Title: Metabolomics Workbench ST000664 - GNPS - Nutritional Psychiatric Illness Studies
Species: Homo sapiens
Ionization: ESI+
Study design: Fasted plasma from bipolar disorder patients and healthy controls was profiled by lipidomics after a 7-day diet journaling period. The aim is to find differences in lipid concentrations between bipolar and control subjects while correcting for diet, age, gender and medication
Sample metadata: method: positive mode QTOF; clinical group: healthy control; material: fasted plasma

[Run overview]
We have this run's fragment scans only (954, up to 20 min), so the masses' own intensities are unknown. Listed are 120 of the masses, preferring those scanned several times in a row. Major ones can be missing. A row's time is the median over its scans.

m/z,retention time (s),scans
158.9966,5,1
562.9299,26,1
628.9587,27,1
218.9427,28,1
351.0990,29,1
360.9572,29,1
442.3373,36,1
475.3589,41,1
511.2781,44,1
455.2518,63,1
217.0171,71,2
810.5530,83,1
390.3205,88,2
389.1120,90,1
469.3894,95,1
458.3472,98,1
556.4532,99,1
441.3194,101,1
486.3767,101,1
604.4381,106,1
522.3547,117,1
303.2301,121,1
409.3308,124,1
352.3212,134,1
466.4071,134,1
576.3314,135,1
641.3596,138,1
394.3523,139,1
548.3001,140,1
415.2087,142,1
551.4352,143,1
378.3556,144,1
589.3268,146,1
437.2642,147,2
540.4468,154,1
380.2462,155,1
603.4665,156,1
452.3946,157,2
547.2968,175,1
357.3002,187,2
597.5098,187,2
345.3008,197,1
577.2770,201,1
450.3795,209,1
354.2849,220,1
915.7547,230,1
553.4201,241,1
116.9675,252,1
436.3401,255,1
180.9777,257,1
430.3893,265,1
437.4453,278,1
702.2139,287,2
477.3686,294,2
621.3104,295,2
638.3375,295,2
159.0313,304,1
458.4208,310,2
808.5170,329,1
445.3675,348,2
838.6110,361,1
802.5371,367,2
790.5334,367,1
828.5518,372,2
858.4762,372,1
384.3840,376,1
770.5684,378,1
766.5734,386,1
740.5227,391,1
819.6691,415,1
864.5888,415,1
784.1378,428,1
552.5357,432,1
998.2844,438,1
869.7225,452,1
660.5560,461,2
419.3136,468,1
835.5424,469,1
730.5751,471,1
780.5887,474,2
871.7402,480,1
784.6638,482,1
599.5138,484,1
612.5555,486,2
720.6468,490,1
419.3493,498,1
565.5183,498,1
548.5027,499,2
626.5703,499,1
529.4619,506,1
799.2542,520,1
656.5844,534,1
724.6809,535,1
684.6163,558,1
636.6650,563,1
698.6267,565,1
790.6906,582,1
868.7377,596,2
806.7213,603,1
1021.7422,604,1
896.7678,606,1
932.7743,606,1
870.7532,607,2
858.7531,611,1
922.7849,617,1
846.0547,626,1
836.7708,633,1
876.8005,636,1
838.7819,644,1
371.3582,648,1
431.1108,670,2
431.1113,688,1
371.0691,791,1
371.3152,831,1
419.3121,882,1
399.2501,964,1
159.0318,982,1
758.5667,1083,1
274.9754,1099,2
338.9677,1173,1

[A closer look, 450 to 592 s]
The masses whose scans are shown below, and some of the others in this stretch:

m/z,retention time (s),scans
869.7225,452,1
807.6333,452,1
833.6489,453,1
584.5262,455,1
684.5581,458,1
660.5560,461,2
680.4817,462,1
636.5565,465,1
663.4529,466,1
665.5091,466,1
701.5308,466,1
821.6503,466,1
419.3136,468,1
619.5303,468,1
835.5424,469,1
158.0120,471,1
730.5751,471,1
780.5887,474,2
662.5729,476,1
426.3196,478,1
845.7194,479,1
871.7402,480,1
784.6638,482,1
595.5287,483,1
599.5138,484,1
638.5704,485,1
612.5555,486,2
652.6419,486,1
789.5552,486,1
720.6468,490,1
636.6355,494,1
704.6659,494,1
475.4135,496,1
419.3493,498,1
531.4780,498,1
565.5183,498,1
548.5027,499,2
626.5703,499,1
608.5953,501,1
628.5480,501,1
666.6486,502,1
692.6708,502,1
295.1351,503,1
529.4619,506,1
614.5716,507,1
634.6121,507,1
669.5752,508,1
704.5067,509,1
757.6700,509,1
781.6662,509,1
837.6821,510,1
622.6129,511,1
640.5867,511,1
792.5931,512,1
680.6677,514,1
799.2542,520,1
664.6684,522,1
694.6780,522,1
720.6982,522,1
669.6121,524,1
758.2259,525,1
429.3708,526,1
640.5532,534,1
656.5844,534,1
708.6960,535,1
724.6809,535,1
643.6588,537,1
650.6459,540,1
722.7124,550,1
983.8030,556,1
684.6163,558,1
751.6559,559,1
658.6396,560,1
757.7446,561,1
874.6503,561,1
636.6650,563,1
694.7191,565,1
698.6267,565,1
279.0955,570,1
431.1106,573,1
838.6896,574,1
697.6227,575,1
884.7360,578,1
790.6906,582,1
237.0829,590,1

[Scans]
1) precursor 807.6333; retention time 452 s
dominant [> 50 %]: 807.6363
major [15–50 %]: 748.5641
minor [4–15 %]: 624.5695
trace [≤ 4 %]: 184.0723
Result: Lipid SM 40:2;O2 (C45H89N2O6P, [M+Na]+); chains and positions are not fixed. Estimated probability 0.99.
Annotated peaks:
- 807.6363: C45H89N2NaO6P+ precursor
- 748.5641: C42H80NNaO6P+ (loss of C3H9N)

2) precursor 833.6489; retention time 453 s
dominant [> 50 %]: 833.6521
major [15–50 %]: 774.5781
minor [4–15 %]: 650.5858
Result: Lipid SM 42:3;O2 (C47H91N2O6P, [M+Na]+); chains and positions are not fixed. Estimated probability 0.97.
Annotated peaks:
- 833.6521: C47H91N2NaO6P+ precursor
- 774.5781: C44H82NNaO6P+ (loss of C3H9N)

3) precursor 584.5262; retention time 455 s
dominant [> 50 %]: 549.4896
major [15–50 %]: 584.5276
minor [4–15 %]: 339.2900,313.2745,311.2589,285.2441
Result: Likely formula C35H66O5 ([M+NH4]+, ion C35H70NO5+). Estimated probability 1.00. Class: Glycerolipids.
Annotated peaks:
- 584.5276: C35H70NO5+ precursor
- 549.4896: C35H65O4+ (loss of H2O + NH3)
- 339.2900: C21H39O3+
- 313.2745: C19H37O3+
- 311.2589: C19H35O3+
- 285.2441: C17H33O3+

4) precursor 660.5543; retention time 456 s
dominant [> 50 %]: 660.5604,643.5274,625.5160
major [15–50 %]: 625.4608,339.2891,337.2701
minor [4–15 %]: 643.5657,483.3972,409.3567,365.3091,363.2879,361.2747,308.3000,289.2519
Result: DG 38:5, C41H70O5, [M+NH4]+; diacylglycerol by its class-specific fragments.
Annotated peaks:
- 660.5604: C41H74NO5+ precursor
- 643.5274: C41H71O5+ (loss of NH3)
- 363.2879: C23H39O3+
- 361.2747: C23H37O3+
- 339.2891: C21H39O3+
- 289.2519: C20H33O+

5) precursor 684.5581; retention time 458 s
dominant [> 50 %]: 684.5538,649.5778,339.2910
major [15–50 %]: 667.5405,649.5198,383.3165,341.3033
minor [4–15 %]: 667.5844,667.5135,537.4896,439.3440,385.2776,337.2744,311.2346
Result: [M+NH4]+ of DG 18:1_22:6, C43H70O5 (rule-based lipid annotation).
Annotated peaks:
- 684.5538: C43H74NO5+ precursor
- 649.5198: C43H69O4+ (loss of H2O + NH3)
- 537.4896: C34H65O4+
- 439.3440: C26H47O5+
- 383.3165: C23H43O4+
- 339.2910: C21H39O3+
- 337.2744: C21H37O3+

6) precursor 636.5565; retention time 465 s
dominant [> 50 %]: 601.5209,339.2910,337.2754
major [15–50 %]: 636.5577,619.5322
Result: Fragments are those of a diacylglycerol. Mass fits DG 18:1_18:2, C39H70O5, as [M+NH4]+.
Annotated peaks:
- 636.5577: C39H74NO5+ precursor
- 619.5322: C39H71O5+ (loss of NH3)
- 601.5209: C39H69O4+ (loss of H2O + NH3)
- 339.2910: C21H39O3+
- 337.2754: C21H37O3+

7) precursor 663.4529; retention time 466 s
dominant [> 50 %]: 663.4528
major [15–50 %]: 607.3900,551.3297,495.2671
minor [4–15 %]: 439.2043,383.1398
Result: [M+H]+, C42H63O4P, CC(C)(C)c1ccc(OP(=O)(Oc2ccc(C(C)(C)C)cc2C(C)(C)C)Oc2ccc(C(C)(C)C)cc2C(C)(C)C)c(C(C)(C)C)c1, Tris(2,4-di-tert-butylphenyl)phosphate [level 2]. Compound class: Organic phosphoric acids and derivatives.
Annotated peaks:
- 663.4528: C42H64O4P+ precursor
- 607.3900: C38H56O4P+ (loss of C4H8)
- 551.3297: C34H48O4P+
- 495.2671: C30H40O4P+
- 439.2043: C26H32O4P+
- 383.1398: C22H24O4P+

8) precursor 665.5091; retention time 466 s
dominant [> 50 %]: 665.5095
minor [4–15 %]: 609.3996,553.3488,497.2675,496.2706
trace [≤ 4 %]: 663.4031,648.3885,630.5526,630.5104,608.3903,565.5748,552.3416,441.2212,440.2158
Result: Tentative composition C41H70NaO5+. This ion alone may not settle the call.

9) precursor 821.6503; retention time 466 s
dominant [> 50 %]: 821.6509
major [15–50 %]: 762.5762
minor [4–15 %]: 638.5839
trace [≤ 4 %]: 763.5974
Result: Likely formula C46H91N2O6P ([M+Na]+, ion C46H91N2NaO6P+). Estimated probability 0.99. Class: Sphingolipids.
Annotated peaks:
- 821.6509: C46H91N2NaO6P+ precursor
- 763.5974: C44H85NaO6P+ (loss of C2H6N2)
- 762.5762: C43H82NNaO6P+ (loss of C3H9N)

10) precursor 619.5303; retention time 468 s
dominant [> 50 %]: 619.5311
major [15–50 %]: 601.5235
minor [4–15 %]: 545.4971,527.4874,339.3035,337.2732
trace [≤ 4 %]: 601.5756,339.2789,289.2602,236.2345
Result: Appears at about the same time as scan 6, and the two masses fit one molecule, C39H70O5, as [M+NH4]+ there and [M+H]+ here. So this ion is probably C39H71O5+.
Annotated peaks:
- 619.5311: C39H71O5+ precursor
- 601.5235: C39H69O4+ (loss of H2O)
- 545.4971: C36H65O3+ (loss of C3H6O2)
- 339.3035: C25H39+
- 337.2732: C21H37O3+

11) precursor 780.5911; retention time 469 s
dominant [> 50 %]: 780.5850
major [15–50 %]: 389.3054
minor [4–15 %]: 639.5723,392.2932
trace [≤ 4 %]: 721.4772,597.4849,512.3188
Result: [M+H]+ of C45H82NO7P. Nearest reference: PE O-40:5; the fit is partial. Compound class: ether phosphatidylethanolamine.
Annotated peaks:
- 780.5850: C45H83NO7P+ precursor
- 639.5723: C43H75O3+
- 389.3054: C25H41O3+

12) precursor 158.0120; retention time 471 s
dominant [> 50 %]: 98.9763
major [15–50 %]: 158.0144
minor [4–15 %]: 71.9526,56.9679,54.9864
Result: Reads as inorganic or metal-containing ion. Estimated probability 0.80.

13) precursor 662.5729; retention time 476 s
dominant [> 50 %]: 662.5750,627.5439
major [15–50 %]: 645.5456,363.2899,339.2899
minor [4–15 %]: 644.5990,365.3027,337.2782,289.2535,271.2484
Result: Ion formula C41H76NO5+; adduct and structure open. Estimated probability 0.96. Class: Glycerolipids. This scan alone may not settle the call.
Annotated peaks:
- 662.5750: C41H76NO5+ precursor
- 645.5456: C41H73O5+ (loss of NH3)
- 363.2899: C23H39O3+
- 339.2899: C21H39O3+
- 289.2535: C20H33O+

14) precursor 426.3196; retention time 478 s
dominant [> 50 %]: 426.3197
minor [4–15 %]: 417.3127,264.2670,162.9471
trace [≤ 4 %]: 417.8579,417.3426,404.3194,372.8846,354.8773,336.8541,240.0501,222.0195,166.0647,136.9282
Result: Losses from the precursor: C6H10O5 to 264.2670.

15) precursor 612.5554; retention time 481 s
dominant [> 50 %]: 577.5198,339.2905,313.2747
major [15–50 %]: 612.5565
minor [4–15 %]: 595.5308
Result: Level 3: DG 16:0_18:1 | C37H70O5 | [M+NH4]+.
Annotated peaks:
- 612.5565: C37H74NO5+ precursor
- 595.5308: C37H71O5+ (loss of NH3)
- 577.5198: C37H69O4+ (loss of H2O + NH3)
- 339.2905: C21H39O3+
- 313.2747: C19H37O3+

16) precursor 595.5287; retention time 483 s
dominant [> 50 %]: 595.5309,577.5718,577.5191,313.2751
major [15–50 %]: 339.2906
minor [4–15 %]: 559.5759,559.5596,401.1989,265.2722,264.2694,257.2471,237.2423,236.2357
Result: Elutes with scan 15, and together they fit one molecule, C37H70O5, as [M+NH4]+ there and [M+H]+ here. That would make the ion C37H71O5+.
Annotated peaks:
- 595.5309: C37H71O5+ precursor
- 577.5191: C37H69O4+ (loss of H2O)
- 339.2906: C21H39O3+
- 313.2751: C19H37O3+
- 257.2471: C16H33O2+

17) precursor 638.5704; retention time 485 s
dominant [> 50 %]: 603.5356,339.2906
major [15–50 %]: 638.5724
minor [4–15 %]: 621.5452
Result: [M+NH4]+ of DG 18:1_18:1, C39H72O5 (rule-based lipid annotation).
Annotated peaks:
- 638.5724: C39H76NO5+ precursor
- 621.5452: C39H73O5+ (loss of NH3)
- 603.5356: C39H71O4+ (loss of H2O + NH3)
- 339.2906: C21H39O3+

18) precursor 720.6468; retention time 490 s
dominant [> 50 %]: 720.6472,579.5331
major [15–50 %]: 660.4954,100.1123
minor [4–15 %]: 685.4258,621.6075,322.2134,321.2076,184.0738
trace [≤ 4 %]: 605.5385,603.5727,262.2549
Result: Tentative composition C45H86NO5+. Estimated probability 0.78.
Annotated peaks:
- 720.6472: C45H86NO5+ precursor
- 603.5727: C40H75O3+
- 579.5331: C37H71O4+
- 322.2134: C19H30O4+•
- 321.2076: C19H29O4+
- 262.2549: C18H32N+
- 100.1123: C6H14N+
Ranked candidates for C45H85NO5 [M+H]+:
- CCCCCCCCC=CCCCCCCCC(=O)OCC(COCCN(CC)CC)OC(=O)CCCCCCCC=CCCCCCCCC: 24%
- none of these: 76%

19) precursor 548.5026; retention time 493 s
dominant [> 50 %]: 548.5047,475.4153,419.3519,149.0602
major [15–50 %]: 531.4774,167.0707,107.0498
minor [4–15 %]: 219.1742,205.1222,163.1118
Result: Ion formula C35H66NO3+; adduct and structure open. Estimated probability 1.00. Class: Fatty Acyls.
Annotated peaks:
- 548.5047: C35H66NO3+ precursor
- 531.4774: C35H63O3+ (loss of NH3)
- 475.4153: C31H55O3+ (loss of C4H11N)
- 419.3519: C27H47O3+
- 219.1742: C15H23O+
- 205.1222: C13H17O2+
- 167.0707: C9H11O3+
- 163.1118: C11H15O+
- 149.0602: C9H9O2+
- 107.0498: C7H7O+

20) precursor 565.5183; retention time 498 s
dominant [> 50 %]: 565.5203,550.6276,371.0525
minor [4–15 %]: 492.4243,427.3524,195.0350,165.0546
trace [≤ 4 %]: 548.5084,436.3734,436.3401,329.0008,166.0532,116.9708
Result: Tentative composition C36H69O4+. This ion alone may not settle the call. Much of the strong signal is not assigned to this ion.

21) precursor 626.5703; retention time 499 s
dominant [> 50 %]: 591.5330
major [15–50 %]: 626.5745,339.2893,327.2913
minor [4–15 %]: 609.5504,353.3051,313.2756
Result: Level 3: DG 17:0_18:1 | C38H72O5 | [M+NH4]+.
Annotated peaks:
- 626.5745: C38H76NO5+ precursor
- 609.5504: C38H73O5+ (loss of NH3)
- 591.5330: C38H71O4+ (loss of H2O + NH3)
- 353.3051: C22H41O3+
- 339.2893: C21H39O3+
- 327.2913: C20H39O3+
- 313.2756: C19H37O3+

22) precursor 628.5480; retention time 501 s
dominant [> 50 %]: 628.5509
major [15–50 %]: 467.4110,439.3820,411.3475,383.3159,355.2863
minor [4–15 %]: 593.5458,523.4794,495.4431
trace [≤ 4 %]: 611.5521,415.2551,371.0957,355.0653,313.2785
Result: Level 3: TG 34:0 | C37H70O6 | [M+NH4]+.
Annotated peaks:
- 628.5509: C37H74NO6+ precursor
- 523.4794: C36H61NO+•
- 495.4431: C31H59O4+
- 467.4110: C29H55O4+
- 439.3820: C27H51O4+
- 411.3475: C25H47O4+
- 383.3159: C23H43O4+
- 355.2863: C21H39O4+

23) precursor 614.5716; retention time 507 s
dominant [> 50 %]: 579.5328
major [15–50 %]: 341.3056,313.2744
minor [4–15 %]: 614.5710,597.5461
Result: [M+NH4]+ of DG 16:0_18:0, C37H72O5 (rule-based lipid annotation).
Annotated peaks:
- 614.5710: C37H76NO5+ precursor
- 597.5461: C37H73O5+ (loss of NH3)
- 579.5328: C37H71O4+ (loss of H2O + NH3)
- 341.3056: C21H41O3+
- 313.2744: C19H37O3+

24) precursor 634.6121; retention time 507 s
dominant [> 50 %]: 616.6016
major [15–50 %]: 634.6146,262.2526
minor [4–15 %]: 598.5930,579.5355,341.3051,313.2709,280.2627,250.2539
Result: Likely formula C41H79NO3 ([M+H]+, ion C41H80NO3+). Estimated probability 0.99.
Annotated peaks:
- 634.6146: C41H80NO3+ precursor
- 616.6016: C41H78NO2+ (loss of H2O)
- 598.5930: C41H76NO+ (loss of 2 H2O)
- 341.3051: C21H41O3+
- 280.2627: C18H34NO+
- 262.2526: C18H32N+
- 250.2539: C17H32N+

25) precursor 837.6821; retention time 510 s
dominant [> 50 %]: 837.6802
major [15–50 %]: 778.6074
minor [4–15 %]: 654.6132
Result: Lipid SM 42:1;O2 (C47H95N2O6P, [M+Na]+); chains and positions are not fixed. Estimated probability 0.94.
Annotated peaks:
- 837.6802: C47H95N2NaO6P+ precursor
- 778.6074: C44H86NNaO6P+ (loss of C3H9N)

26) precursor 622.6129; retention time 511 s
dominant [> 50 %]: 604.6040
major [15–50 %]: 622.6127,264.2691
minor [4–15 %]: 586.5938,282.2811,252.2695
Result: Cer 18:1;O2/22:0, C40H79NO3, [M+H]+; ceramide by its class-specific fragments.
Annotated peaks:
- 622.6127: C40H80NO3+ precursor
- 604.6040: C40H78NO2+ (loss of H2O)
- 586.5938: C40H76NO+ (loss of 2 H2O)
- 282.2811: C18H36NO+
- 264.2691: C18H34N+
- 252.2695: C17H34N+

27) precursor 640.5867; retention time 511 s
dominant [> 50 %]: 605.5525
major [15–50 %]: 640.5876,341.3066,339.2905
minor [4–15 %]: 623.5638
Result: The fragments point to diacylglycerol: DG 18:0_18:1, C39H74O5, [M+NH4]+. Double-bond positions are not determined.
Annotated peaks:
- 640.5876: C39H78NO5+ precursor
- 623.5638: C39H75O5+ (loss of NH3)
- 605.5525: C39H73O4+ (loss of H2O + NH3)
- 341.3066: C21H41O3+
- 339.2905: C21H39O3+

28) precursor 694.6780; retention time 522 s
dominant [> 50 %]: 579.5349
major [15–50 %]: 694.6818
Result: Reads as inorganic or metal-containing ion. Estimated probability 0.80.

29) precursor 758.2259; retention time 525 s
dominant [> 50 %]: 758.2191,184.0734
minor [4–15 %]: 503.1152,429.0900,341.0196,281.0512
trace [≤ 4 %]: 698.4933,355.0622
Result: Reads as siloxane background ion. Estimated probability 0.95.

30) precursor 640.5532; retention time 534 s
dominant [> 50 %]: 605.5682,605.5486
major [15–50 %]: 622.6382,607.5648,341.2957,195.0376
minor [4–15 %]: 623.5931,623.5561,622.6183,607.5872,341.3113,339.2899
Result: Reads as inorganic or metal-containing ion. Estimated probability 0.80.

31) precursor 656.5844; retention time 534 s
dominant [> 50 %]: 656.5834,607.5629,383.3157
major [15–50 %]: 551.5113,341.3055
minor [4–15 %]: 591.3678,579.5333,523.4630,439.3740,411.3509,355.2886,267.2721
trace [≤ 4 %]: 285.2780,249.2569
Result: Ion formula C39H78NO6+; adduct and structure open. This scan alone may not settle the call.

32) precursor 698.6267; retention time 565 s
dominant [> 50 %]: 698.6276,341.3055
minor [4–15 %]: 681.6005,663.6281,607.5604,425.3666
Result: Tentative composition C42H84NO6+. Estimated probability 0.74.
Annotated peaks:
- 698.6276: C42H84NO6+ precursor
- 681.6005: C42H81O6+ (loss of NH3)
- 341.3055: C21H41O3+

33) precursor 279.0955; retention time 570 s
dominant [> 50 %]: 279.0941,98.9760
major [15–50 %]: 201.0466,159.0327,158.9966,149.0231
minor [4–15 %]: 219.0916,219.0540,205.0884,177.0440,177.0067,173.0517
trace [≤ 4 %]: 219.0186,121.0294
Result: Ion formula C18H16OP+; adduct and structure open. Much of the strong signal is not assigned to this ion.

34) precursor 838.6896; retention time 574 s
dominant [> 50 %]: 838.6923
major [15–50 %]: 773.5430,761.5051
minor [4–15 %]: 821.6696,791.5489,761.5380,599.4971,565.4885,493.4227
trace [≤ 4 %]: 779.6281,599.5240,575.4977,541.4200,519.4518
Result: Ion formula C53H92NO6+; adduct and structure open. This scan alone may not settle the call.

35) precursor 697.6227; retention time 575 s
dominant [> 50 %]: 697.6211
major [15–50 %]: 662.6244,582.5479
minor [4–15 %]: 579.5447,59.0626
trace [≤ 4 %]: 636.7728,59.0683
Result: Reads as inorganic or metal-containing ion. Estimated probability 0.80.

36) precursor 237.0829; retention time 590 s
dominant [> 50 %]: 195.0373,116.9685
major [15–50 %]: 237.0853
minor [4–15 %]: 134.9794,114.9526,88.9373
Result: Reads as inorganic or metal-containing ion. Estimated probability 0.93.

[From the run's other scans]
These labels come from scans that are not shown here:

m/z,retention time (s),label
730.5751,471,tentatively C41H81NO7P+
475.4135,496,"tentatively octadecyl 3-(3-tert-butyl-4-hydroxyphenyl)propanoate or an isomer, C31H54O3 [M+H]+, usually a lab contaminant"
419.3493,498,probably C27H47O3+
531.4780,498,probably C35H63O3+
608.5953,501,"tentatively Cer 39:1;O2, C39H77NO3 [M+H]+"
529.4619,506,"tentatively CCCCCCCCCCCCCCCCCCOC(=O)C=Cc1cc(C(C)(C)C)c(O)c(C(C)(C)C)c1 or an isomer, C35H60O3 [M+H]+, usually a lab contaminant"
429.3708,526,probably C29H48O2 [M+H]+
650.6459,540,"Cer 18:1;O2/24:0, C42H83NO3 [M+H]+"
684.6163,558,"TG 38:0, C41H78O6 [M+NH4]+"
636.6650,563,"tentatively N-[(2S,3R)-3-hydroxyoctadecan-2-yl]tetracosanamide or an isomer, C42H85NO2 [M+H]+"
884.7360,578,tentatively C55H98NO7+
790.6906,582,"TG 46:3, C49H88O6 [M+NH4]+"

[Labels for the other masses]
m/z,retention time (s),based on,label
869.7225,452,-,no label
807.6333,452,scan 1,"SM 40:2;O2, C45H89N2O6P [M+Na]+"
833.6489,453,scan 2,"SM 42:3;O2, C47H91N2O6P [M+Na]+"
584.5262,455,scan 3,probably C35H66O5 [M+NH4]+
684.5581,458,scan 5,"DG 18:1_22:6, C43H70O5 [M+NH4]+"
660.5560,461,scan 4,"DG 38:5, C41H70O5 [M+NH4]+"
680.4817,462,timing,"probably [M+NH4]+ of the molecule that gives 663.4529 (putatively Tris(2,4-di-tert-butylphenyl)phosphate), usually a lab contaminant"
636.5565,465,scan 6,"DG 18:1_18:2, C39H70O5 [M+NH4]+"
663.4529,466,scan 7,"putatively Tris(2,4-di-tert-butylphenyl)phosphate, C42H63O4P [M+H]+, usually a lab contaminant"
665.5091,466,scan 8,tentatively C41H70NaO5+
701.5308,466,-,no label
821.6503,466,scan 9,probably C46H91N2O6P [M+Na]+
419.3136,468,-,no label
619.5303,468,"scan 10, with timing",probably [M+H]+ of the molecule that gives 636.5565 (DG 18:1_18:2)
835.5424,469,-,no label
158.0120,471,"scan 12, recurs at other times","probably an inorganic or metal-containing ion (perhaps background, or a peak's tail)"
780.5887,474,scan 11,"tentatively PE O-40:5 or an isomer, C45H82NO7P [M+H]+"
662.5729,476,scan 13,probably C41H76NO5+
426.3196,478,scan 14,no label
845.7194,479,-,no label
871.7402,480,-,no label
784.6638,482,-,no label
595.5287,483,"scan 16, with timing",probably [M+H]+ of the molecule that gives 612.5555 (DG 16:0_18:1)
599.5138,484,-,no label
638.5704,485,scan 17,"DG 18:1_18:1, C39H72O5 [M+NH4]+"
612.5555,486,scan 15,"DG 16:0_18:1, C37H70O5 [M+NH4]+"
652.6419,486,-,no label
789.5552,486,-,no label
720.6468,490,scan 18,tentatively C45H86NO5+
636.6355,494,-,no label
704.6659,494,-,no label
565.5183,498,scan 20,tentatively C36H69O4+ (the spectrum may be mixed)
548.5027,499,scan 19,C35H66NO3+
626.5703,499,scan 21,"DG 17:0_18:1, C38H72O5 [M+NH4]+"
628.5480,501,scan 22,"TG 34:0, C37H70O6 [M+NH4]+"
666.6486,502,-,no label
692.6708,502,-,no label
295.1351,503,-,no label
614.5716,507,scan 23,"DG 16:0_18:0, C37H72O5 [M+NH4]+"
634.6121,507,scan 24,probably C41H79NO3 [M+H]+
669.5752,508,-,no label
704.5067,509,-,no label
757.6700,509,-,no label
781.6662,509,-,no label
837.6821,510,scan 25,"SM 42:1;O2, C47H95N2O6P [M+Na]+"
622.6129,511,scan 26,"Cer 18:1;O2/22:0, C40H79NO3 [M+H]+"
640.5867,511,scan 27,"DG 18:0_18:1, C39H74O5 [M+NH4]+"
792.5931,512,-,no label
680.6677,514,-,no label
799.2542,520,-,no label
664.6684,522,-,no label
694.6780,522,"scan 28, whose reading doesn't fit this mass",no label
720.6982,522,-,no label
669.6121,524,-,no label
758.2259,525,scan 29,probably a siloxane background ion
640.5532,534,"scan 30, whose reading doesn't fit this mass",no label
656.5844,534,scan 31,probably C39H78NO6+
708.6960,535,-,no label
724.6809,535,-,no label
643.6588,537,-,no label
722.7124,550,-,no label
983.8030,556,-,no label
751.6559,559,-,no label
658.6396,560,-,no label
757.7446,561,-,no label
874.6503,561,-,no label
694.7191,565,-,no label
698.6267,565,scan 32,tentatively C42H84NO6+
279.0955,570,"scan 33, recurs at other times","probably C18H16OP+ (the spectrum may be mixed) (perhaps background, or a peak's tail)"
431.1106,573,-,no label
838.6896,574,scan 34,probably C53H92NO6+
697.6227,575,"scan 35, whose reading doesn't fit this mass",no label
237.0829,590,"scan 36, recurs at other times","probably an inorganic or metal-containing ion (perhaps background, or a peak's tail)"

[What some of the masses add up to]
- At 465 s, 2 masses probably come from one molecule, DG 18:1_18:2 (C39H70O5): 636.5565 [M+NH4]+ and 619.5303 [M+H]+.
- At 466 s, 2 masses probably come from one molecule, putatively Tris(2,4-di-tert-butylphenyl)phosphate (C42H63O4P), usually a lab contaminant: 663.4529 [M+H]+ and 680.4817 [M+NH4]+.
- At 486 s, 2 masses probably come from one molecule, DG 16:0_18:1 (C37H70O5): 612.5555 [M+NH4]+ and 595.5287 [M+H]+.